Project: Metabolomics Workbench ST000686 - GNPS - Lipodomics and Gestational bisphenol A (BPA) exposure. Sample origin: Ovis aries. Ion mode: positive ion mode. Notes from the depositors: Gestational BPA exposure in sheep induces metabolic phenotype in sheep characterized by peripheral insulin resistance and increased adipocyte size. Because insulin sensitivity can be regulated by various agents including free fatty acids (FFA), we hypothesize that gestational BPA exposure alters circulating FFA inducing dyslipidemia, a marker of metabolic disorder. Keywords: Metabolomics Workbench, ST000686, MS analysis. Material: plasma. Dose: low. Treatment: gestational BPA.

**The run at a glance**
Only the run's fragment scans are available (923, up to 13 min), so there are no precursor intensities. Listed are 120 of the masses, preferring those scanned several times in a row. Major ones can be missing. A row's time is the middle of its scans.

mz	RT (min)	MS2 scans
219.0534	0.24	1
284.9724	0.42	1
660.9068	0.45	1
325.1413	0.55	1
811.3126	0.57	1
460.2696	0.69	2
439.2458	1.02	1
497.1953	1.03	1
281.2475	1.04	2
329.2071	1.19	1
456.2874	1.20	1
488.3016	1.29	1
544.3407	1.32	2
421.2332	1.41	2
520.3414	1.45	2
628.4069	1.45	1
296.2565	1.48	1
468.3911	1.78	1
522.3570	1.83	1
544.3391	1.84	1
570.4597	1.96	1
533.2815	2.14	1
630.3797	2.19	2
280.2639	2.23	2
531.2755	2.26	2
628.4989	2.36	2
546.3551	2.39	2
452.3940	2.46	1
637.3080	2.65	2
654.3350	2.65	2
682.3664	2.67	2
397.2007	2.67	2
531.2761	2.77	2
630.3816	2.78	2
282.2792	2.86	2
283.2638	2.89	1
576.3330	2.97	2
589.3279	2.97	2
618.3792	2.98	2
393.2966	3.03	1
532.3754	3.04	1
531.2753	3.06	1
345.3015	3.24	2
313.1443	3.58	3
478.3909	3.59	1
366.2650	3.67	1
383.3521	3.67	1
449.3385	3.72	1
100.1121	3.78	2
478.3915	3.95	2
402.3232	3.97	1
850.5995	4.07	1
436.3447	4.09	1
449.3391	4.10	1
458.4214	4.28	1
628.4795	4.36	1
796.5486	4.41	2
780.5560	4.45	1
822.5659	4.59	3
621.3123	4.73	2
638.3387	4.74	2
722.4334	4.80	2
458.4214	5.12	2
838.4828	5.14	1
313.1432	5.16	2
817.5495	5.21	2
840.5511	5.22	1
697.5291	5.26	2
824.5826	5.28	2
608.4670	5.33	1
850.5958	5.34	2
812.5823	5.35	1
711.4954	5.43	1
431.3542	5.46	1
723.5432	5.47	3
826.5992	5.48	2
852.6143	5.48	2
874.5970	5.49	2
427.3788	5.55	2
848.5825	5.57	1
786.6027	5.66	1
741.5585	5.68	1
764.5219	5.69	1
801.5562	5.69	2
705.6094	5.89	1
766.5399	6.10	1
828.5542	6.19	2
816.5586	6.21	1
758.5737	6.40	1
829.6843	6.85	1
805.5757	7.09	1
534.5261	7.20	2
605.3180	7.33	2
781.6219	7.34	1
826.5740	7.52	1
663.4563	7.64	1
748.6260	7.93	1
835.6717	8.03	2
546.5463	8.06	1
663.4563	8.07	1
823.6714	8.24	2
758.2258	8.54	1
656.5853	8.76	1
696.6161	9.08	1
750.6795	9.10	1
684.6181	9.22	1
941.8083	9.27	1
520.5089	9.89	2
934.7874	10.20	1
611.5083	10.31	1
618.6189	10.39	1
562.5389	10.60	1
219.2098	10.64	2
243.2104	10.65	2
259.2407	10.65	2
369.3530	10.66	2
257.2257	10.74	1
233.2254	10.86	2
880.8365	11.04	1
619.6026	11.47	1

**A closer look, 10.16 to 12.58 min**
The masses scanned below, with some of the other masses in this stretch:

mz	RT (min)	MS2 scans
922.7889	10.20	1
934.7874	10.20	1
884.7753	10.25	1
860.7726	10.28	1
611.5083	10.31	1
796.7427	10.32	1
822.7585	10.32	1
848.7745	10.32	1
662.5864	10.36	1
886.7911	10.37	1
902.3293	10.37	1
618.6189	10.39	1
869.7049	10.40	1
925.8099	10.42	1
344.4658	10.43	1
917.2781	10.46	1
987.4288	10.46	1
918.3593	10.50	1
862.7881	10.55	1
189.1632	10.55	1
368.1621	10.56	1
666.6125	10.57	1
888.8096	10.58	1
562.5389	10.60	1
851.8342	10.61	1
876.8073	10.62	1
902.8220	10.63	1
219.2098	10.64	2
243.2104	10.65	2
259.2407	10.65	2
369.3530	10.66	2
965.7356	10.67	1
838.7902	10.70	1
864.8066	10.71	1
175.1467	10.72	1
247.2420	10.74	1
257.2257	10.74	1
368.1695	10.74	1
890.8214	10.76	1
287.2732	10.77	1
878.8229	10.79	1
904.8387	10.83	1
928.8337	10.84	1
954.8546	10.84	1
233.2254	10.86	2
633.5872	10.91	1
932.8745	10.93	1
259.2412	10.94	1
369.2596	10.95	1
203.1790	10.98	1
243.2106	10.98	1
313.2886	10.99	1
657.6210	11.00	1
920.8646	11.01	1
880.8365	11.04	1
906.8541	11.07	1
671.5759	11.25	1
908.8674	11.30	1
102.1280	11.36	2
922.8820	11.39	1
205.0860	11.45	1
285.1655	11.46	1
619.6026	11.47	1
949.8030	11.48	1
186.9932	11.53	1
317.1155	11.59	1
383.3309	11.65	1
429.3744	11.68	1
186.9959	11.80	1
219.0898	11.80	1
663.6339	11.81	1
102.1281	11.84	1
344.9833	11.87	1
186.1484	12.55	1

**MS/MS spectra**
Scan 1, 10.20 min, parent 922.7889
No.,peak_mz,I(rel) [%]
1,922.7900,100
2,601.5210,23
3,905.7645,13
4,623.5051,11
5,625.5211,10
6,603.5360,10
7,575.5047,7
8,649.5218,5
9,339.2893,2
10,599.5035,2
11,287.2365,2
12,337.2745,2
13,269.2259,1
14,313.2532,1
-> Composition C59H104NO6+; not identified further. Likely class: Glycerolipids.
Annotated peaks: m/z 922.7900 precursor; m/z 905.7645 C59H101O6+ (NH3 lost); m/z 649.5218 C43H69O4+; m/z 625.5211 C41H69O4+; m/z 623.5051 C41H67O4+; m/z 603.5360 C39H71O4+; m/z 599.5035 C39H67O4+; m/z 575.5047 C37H67O4+; m/z 339.2893 C21H39O3+; m/z 337.2745 C21H37O3+; m/z 313.2532 C22H33O+; m/z 287.2365 C20H31O+; m/z 269.2259 C20H29+

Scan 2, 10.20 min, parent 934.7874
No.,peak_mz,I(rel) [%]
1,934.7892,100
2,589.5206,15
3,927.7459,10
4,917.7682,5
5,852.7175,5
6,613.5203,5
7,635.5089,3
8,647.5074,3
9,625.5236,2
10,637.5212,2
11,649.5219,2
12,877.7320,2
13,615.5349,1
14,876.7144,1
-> Composition C60H104NO6+; not identified further. Likely class: Glycerolipids.
Annotated peaks: m/z 934.7892 precursor; m/z 877.7320 C57H97O6+ (C3H7N lost); m/z 852.7175 C58H94NO3+; m/z 649.5219 C43H69O4+; m/z 647.5074 C43H67O4+; m/z 637.5212 C42H69O4+; m/z 625.5236 C41H69O4+; m/z 615.5349 C40H71O4+; m/z 613.5203 C40H69O4+; m/z 589.5206 C38H69O4+

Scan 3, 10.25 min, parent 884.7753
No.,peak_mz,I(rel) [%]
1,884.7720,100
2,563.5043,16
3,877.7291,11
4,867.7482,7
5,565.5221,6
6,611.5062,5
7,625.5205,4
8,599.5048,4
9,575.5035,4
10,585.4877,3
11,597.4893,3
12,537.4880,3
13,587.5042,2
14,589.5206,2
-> Composition C56H102NO6+; not identified further. Likely class: Glycerolipids.
Annotated peaks: m/z 884.7720 precursor; m/z 867.7482 C56H99O6+ (NH3 lost); m/z 625.5205 C41H69O4+; m/z 611.5062 C40H67O4+; m/z 599.5048 C39H67O4+; m/z 597.4893 C39H65O4+; m/z 589.5206 C38H69O4+; m/z 587.5042 C38H67O4+; m/z 585.4877 C38H65O4+; m/z 575.5035 C37H67O4+; m/z 563.5043 C36H67O4+; m/z 537.4880 C34H65O4+

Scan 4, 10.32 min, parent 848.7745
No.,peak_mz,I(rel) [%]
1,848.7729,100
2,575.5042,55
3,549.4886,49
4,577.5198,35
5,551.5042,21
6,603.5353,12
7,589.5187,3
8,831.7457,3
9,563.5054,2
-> triacylglycerol; TG 50:2; C53H98O6; [M+NH4]+.
Annotated peaks: m/z 848.7729 precursor; m/z 831.7457 C53H99O6+ (NH3 lost); m/z 603.5353 C39H71O4+; m/z 589.5187 C38H69O4+; m/z 577.5198 C37H69O4+; m/z 575.5042 C37H67O4+; m/z 563.5054 C36H67O4+; m/z 551.5042 C35H67O4+; m/z 549.4886 C35H65O4+

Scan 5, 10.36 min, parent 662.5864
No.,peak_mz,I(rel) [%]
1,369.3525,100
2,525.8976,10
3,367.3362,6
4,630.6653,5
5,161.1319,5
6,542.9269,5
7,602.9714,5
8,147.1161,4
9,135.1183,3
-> [M+NH4]+ of CE 18:4, C45H72O2 (rule-based lipid annotation).
Annotated peaks: m/z 369.3525 C27H45+; m/z 367.3362 C27H43+; m/z 161.1319 C12H17+; m/z 147.1161 C11H15+

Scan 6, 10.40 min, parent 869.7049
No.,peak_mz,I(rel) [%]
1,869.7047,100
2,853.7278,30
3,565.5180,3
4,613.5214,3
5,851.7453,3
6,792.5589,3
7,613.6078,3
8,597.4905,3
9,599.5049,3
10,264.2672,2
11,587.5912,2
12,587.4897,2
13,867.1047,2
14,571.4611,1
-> Comes out with scan 4, and together they fit one molecule, C53H98O6, as [M+NH4]+ there and [M+K]+ here. So this ion is probably C53H98KO6+.

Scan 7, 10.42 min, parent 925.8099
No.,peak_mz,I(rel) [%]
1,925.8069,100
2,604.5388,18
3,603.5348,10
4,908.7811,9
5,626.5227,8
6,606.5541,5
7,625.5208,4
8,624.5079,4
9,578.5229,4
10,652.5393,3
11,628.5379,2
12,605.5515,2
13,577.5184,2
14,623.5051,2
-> Best ion formula, uncertain: C59H106NO6+.

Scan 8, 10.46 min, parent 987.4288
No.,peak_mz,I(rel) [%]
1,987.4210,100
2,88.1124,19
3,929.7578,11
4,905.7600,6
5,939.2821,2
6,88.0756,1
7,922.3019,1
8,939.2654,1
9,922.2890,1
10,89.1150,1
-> Fragments with one fitting formula: 88.1124 C5H14N+, 88.0756 C4H10NO+. No confident formula. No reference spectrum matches.

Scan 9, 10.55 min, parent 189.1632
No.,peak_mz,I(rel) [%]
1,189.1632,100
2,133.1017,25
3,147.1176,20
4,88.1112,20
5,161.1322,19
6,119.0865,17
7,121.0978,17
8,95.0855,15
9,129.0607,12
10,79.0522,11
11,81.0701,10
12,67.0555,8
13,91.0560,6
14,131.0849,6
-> Best ion formula, uncertain: C14H21+.
Annotated peaks: m/z 189.1632 precursor; m/z 161.1322 C12H17+ (C2H4 lost); m/z 147.1176 C11H15+ (C3H6 lost); m/z 133.1017 C10H13+ (C4H8 lost); m/z 131.0849 C10H11+ (C4H10 lost); m/z 119.0865 C9H11+ (C5H10 lost); m/z 95.0855 C7H11+ (C7H10 lost); m/z 81.0701 C6H9+; m/z 67.0555 C5H7+

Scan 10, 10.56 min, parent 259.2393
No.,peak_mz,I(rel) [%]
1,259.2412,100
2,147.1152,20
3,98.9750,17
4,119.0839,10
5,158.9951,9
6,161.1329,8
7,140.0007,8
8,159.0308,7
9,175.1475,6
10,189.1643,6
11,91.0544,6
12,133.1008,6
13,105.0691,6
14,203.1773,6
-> Fragments with one fitting formula: 133.1008 C10H13+. No confident formula. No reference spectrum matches.

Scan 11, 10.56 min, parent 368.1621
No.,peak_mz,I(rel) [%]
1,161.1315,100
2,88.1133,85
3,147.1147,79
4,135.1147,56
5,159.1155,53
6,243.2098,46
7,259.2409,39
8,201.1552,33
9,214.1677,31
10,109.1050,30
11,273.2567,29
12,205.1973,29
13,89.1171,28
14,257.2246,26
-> Fragments with one fitting formula: 88.1133 C5H14N+. No confident formula. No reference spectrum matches.

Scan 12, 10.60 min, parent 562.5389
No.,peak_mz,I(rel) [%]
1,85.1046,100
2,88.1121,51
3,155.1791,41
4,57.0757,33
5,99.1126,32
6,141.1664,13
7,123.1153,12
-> Fragments with one fitting formula: 155.1791 C11H23+, 88.1121 C5H14N+. No confident formula. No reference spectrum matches.

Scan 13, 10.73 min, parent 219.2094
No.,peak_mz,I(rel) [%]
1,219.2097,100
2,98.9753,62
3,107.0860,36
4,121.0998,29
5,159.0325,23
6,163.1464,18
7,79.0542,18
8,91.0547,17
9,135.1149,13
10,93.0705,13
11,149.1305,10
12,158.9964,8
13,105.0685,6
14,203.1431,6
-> Best ion formula, uncertain: C16H27+.

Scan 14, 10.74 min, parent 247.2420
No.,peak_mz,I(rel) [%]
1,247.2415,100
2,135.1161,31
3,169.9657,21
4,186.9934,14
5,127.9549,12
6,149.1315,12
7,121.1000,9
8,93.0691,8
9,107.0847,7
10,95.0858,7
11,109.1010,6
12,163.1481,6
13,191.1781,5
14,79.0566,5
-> Composition C18H31+; not identified further.
Annotated peaks: m/z 247.2415 precursor; m/z 191.1781 C14H23+ (C4H8 lost); m/z 163.1481 C12H19+ (C6H12 lost); m/z 149.1315 C11H17+ (C7H14 lost); m/z 135.1161 C10H15+; m/z 121.1000 C9H13+; m/z 109.1010 C8H13+; m/z 107.0847 C8H11+; m/z 95.0858 C7H11+; m/z 93.0691 C7H9+

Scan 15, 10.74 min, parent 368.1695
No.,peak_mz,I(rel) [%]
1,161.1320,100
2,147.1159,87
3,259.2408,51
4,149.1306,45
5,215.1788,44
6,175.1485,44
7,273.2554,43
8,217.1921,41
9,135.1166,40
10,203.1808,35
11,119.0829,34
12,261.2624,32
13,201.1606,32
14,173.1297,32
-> Fragments with one fitting formula: 135.1166 C10H15+. No confident formula. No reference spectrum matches.

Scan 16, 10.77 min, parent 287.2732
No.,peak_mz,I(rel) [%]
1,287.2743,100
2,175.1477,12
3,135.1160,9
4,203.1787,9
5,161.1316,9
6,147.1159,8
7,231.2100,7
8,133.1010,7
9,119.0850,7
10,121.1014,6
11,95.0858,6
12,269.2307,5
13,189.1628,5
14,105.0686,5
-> Best ion formula, uncertain: C21H35+.
Annotated peaks: m/z 287.2743 precursor; m/z 231.2100 C17H27+ (C4H8 lost); m/z 203.1787 C15H23+ (C6H12 lost); m/z 189.1628 C14H21+ (C7H14 lost); m/z 175.1477 C13H19+; m/z 161.1316 C12H17+; m/z 147.1159 C11H15+; m/z 135.1160 C10H15+; m/z 133.1010 C10H13+; m/z 121.1014 C9H13+; m/z 119.0850 C9H11+; m/z 105.0686 C8H9+; m/z 95.0858 C7H11+
Ranked candidates for C21H34 [M+H]+: 8% C=C1CCC2(C)C(C3C(C)CCC13)C2(C)CCC=C(C)C; 7% henicosa-3,6,9,12,15-pentaene, CCC=CCC=CCC=CCC=CCC=CCCCCC; 85% other

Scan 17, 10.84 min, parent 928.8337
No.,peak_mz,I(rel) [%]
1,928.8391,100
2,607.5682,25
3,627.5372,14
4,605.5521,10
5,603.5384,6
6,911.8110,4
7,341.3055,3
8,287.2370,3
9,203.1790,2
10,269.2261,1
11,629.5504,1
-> [M+NH4]+ of TG 56:4, C59H106O6 (rule-based lipid annotation).
Annotated peaks: m/z 928.8391 precursor; m/z 911.8110 C59H107O6+ (NH3 lost); m/z 627.5372 C41H71O4+; m/z 607.5682 C39H75O4+; m/z 605.5521 C39H73O4+; m/z 603.5384 C39H71O4+; m/z 341.3055 C21H41O3+; m/z 287.2370 C20H31O+; m/z 269.2261 C20H29+; m/z 203.1790 C15H23+

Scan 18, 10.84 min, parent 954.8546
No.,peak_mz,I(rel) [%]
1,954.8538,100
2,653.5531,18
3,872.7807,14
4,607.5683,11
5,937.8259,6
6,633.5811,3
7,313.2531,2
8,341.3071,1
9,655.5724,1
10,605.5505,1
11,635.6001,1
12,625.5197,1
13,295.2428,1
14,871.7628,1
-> Best ion formula, uncertain: C61H112NO6+. Likely class: Glycerolipids.
Annotated peaks: m/z 954.8538 precursor; m/z 937.8259 C61H109O6+ (NH3 lost); m/z 872.7807 C59H102NO3+; m/z 653.5531 C43H73O4+; m/z 635.6001 C41H79O4+; m/z 633.5811 C41H77O4+; m/z 625.5197 C41H69O4+; m/z 607.5683 C39H75O4+; m/z 605.5505 C39H73O4+; m/z 313.2531 C22H33O+; m/z 295.2428 C22H31+

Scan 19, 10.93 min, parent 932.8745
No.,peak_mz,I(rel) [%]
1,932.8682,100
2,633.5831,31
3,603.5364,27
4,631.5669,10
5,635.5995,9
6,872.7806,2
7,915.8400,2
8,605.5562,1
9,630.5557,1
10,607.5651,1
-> Best ion formula, uncertain: C59H114NO6+.
Annotated peaks: m/z 932.8682 precursor; m/z 915.8400 C59H111O6+ (NH3 lost); m/z 635.5995 C41H79O4+; m/z 633.5831 C41H77O4+; m/z 631.5669 C41H75O4+; m/z 603.5364 C39H71O4+

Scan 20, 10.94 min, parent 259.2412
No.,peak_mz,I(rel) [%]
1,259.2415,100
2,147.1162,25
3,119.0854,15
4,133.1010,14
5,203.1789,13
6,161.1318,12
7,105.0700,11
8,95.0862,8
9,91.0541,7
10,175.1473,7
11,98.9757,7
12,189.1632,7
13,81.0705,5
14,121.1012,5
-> Composition C19H31+; not identified further.
Annotated peaks: m/z 259.2415 precursor; m/z 203.1789 C15H23+ (C4H8 lost); m/z 189.1632 C14H21+ (C5H10 lost); m/z 175.1473 C13H19+ (C6H12 lost); m/z 161.1318 C12H17+ (C7H14 lost); m/z 147.1162 C11H15+; m/z 133.1010 C10H13+; m/z 121.1012 C9H13+; m/z 119.0854 C9H11+; m/z 105.0700 C8H9+; m/z 95.0862 C7H11+; m/z 91.0541 C7H7+; m/z 81.0705 C6H9+

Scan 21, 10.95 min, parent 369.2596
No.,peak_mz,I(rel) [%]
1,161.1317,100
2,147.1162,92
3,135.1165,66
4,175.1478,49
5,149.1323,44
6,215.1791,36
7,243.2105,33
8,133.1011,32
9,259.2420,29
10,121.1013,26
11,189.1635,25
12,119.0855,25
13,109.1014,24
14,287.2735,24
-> Formula candidates: C28H33+, score 0.53. If C28H33+: fragments: 243.2105 C18H27+, 215.1791 C16H23+, 189.1635 C14H21+, 175.1478 C13H19+, 161.1317 C12H17+, 149.1323 C11H17+, 147.1162 C11H15+, 135.1165 C10H15+, 133.1011 C10H13+, 121.1013 C9H13+, 119.0855 C9H11+, 109.1014 C8H13+. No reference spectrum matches.

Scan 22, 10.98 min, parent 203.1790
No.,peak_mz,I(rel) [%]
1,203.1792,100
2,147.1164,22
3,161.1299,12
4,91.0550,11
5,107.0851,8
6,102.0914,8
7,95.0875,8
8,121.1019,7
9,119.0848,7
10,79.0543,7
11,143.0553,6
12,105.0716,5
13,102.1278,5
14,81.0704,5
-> Composition C15H23+; not identified further.
Annotated peaks: m/z 203.1792 precursor; m/z 147.1164 C11H15+ (C4H8 lost); m/z 121.1019 C9H13+ (C6H10 lost); m/z 119.0848 C9H11+ (C6H12 lost); m/z 107.0851 C8H11+ (C7H12 lost); m/z 91.0550 C7H7+; m/z 81.0704 C6H9+; m/z 79.0543 C6H7+

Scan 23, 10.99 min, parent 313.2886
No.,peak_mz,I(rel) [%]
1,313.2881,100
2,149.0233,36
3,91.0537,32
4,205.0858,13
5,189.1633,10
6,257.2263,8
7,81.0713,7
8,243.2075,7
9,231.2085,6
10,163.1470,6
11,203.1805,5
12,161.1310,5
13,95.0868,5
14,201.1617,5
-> Neutral losses: C4H8 to 257.2263. Fragments with one fitting formula: 95.0868 C7H11+. No confident formula. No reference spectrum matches.

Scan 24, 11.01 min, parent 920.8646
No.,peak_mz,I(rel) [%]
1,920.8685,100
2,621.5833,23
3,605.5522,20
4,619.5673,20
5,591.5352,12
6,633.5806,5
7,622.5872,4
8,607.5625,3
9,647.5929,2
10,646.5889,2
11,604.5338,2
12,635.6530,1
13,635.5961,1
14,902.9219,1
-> triacylglycerol; TG 55:1; C58H110O6; [M+NH4]+. Only the total of carbons and double bonds is known.
Annotated peaks: m/z 920.8685 precursor; m/z 647.5929 C42H79O4+; m/z 635.5961 C41H79O4+; m/z 633.5806 C41H77O4+; m/z 621.5833 C40H77O4+; m/z 619.5673 C40H75O4+; m/z 607.5625 C39H75O4+; m/z 605.5522 C39H73O4+; m/z 591.5352 C38H71O4+

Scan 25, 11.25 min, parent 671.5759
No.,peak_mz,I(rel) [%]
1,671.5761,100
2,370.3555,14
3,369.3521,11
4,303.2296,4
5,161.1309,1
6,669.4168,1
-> A weak lead: CE 18:2, C45H76O2, [M+Na]+.
Annotated peaks: m/z 671.5761 precursor; m/z 369.3521 C27H45+

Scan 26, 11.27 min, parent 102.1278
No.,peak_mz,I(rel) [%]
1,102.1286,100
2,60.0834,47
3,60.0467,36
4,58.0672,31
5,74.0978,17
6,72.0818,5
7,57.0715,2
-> Best ion formula, uncertain: C6H16N+.

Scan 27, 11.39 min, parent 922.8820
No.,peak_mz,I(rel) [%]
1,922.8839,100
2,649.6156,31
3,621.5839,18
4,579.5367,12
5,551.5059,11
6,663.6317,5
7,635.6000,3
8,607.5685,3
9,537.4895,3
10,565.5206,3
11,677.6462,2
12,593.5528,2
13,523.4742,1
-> triacylglycerol; TG 55:0; C58H112O6; [M+NH4]+.
Annotated peaks: m/z 922.8839 precursor; m/z 677.6462 C44H85O4+; m/z 663.6317 C43H83O4+; m/z 649.6156 C42H81O4+; m/z 635.6000 C41H79O4+; m/z 621.5839 C40H77O4+; m/z 607.5685 C39H75O4+; m/z 593.5528 C38H73O4+; m/z 579.5367 C37H71O4+; m/z 565.5206 C36H69O4+; m/z 551.5059 C35H67O4+; m/z 537.4895 C34H65O4+

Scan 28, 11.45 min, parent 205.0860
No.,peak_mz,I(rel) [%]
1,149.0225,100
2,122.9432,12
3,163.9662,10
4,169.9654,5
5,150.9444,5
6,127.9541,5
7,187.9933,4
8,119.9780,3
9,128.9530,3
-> [M+H-H2O]+ of C12H14O4; probably Monobutyl phthalate, CCCCOC(=O)c1ccccc1C(=O)O or a near isomer. Likely class: Benzene and substituted derivatives.
Annotated peaks: m/z 149.0225 C8H5O3+ (C4H8 lost)
Ranked candidates for C12H14O4 [M+H-H2O]+: 39% Monobutyl phthalate, CCCCOC(=O)c1ccccc1C(=O)O; 61% other

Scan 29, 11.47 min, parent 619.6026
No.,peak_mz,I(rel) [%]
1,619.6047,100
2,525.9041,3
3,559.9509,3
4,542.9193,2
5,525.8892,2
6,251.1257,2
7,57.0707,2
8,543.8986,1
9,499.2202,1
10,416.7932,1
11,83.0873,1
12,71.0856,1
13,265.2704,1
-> Fragments with one fitting formula: 71.0856 C5H11+, 57.0707 C4H9+. No confident formula. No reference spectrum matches.

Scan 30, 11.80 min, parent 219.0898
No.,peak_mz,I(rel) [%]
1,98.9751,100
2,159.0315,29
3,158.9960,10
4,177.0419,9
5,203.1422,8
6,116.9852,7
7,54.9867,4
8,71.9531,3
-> Likely metal adduct ion.

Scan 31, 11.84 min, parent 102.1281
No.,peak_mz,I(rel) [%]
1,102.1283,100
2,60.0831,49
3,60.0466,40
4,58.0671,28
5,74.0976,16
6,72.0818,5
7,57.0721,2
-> Best ion formula, uncertain: C6H16N+. Much of the strong signal is not assigned to this ion.

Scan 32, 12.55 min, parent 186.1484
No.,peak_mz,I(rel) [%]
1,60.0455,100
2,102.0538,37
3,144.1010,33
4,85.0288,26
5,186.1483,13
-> C10H20NO2+; most likely C10H19NO2 as [M+H]+. No structure assigned.
Annotated peaks: m/z 186.1483 precursor; m/z 144.1010 C7H14NO2+ (C3H6 lost); m/z 102.0538 C4H8NO2+ (C6H12 lost); m/z 85.0288 C4H5O2+; m/z 60.0455 C2H6NO+

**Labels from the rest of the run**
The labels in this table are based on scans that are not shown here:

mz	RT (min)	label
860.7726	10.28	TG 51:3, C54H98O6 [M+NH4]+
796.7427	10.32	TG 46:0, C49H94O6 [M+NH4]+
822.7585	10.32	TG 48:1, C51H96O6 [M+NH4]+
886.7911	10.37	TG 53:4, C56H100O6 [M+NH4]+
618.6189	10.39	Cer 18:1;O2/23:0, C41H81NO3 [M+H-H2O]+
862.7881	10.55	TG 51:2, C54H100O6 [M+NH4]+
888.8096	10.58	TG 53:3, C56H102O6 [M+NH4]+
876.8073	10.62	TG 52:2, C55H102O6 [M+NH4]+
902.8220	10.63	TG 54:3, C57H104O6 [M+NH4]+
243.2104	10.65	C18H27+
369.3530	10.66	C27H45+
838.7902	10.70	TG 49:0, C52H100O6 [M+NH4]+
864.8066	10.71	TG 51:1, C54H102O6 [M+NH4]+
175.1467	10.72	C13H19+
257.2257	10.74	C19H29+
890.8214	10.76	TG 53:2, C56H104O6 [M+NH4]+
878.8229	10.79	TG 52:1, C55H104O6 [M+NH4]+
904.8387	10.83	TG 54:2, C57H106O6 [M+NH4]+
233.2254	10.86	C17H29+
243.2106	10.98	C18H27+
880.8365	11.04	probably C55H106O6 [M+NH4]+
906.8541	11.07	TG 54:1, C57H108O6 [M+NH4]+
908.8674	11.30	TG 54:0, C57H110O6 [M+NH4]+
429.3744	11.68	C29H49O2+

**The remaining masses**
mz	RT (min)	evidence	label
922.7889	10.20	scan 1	C59H104NO6+
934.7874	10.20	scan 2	C60H104NO6+
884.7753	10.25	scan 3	C56H102NO6+
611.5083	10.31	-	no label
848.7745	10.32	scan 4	TG 50:2, C53H98O6 [M+NH4]+
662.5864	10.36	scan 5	CE 18:4, C45H72O2 [M+NH4]+
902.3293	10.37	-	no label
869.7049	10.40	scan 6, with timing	probably [M+K]+ of the molecule that gives 848.7745 (TG 50:2)
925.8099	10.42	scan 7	perhaps an isotope peak of C59H106NO6+
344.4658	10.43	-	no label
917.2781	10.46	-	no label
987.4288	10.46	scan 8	no label
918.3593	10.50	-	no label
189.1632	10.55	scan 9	tentatively C14H21+
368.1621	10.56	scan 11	no label
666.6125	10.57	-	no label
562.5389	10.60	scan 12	no label
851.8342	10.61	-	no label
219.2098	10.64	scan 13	tentatively C16H27+
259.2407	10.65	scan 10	no label
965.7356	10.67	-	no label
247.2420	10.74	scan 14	C18H31+
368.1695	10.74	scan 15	no label
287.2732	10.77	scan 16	tentatively C21H35+
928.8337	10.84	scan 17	TG 56:4, C59H106O6 [M+NH4]+
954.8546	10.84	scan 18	tentatively C61H112NO6+
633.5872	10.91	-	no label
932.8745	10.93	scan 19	tentatively C59H114NO6+
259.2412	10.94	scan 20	C19H31+
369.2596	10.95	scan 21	no label
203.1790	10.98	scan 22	C15H23+
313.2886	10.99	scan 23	no label
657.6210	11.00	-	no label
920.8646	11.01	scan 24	TG 55:1, C58H110O6 [M+NH4]+
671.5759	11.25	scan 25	tentatively CE 18:2, C45H76O2 [M+Na]+
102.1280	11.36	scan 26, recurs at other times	tentatively C6H16N+ (perhaps background, or a peak's tail)
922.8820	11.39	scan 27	TG 55:0, C58H112O6 [M+NH4]+
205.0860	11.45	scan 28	likely Monobutyl phthalate or an isomer, C12H14O4 [M+H-H2O]+, usually a lab contaminant
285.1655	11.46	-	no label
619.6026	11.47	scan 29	no label
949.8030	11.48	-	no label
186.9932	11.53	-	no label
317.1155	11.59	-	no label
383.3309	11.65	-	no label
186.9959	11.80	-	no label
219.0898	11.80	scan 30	probably a metal adduct ion
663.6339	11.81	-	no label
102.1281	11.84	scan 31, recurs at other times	tentatively C6H16N+ (the spectrum may be mixed) (perhaps background, or a peak's tail)
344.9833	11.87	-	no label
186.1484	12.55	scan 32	probably C10H19NO2 [M+H]+

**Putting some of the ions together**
- At 10.32 min, 2 masses probably come from one molecule, TG 50:2 (C53H98O6): 848.7745 [M+NH4]+ and 869.7049 [M+K]+.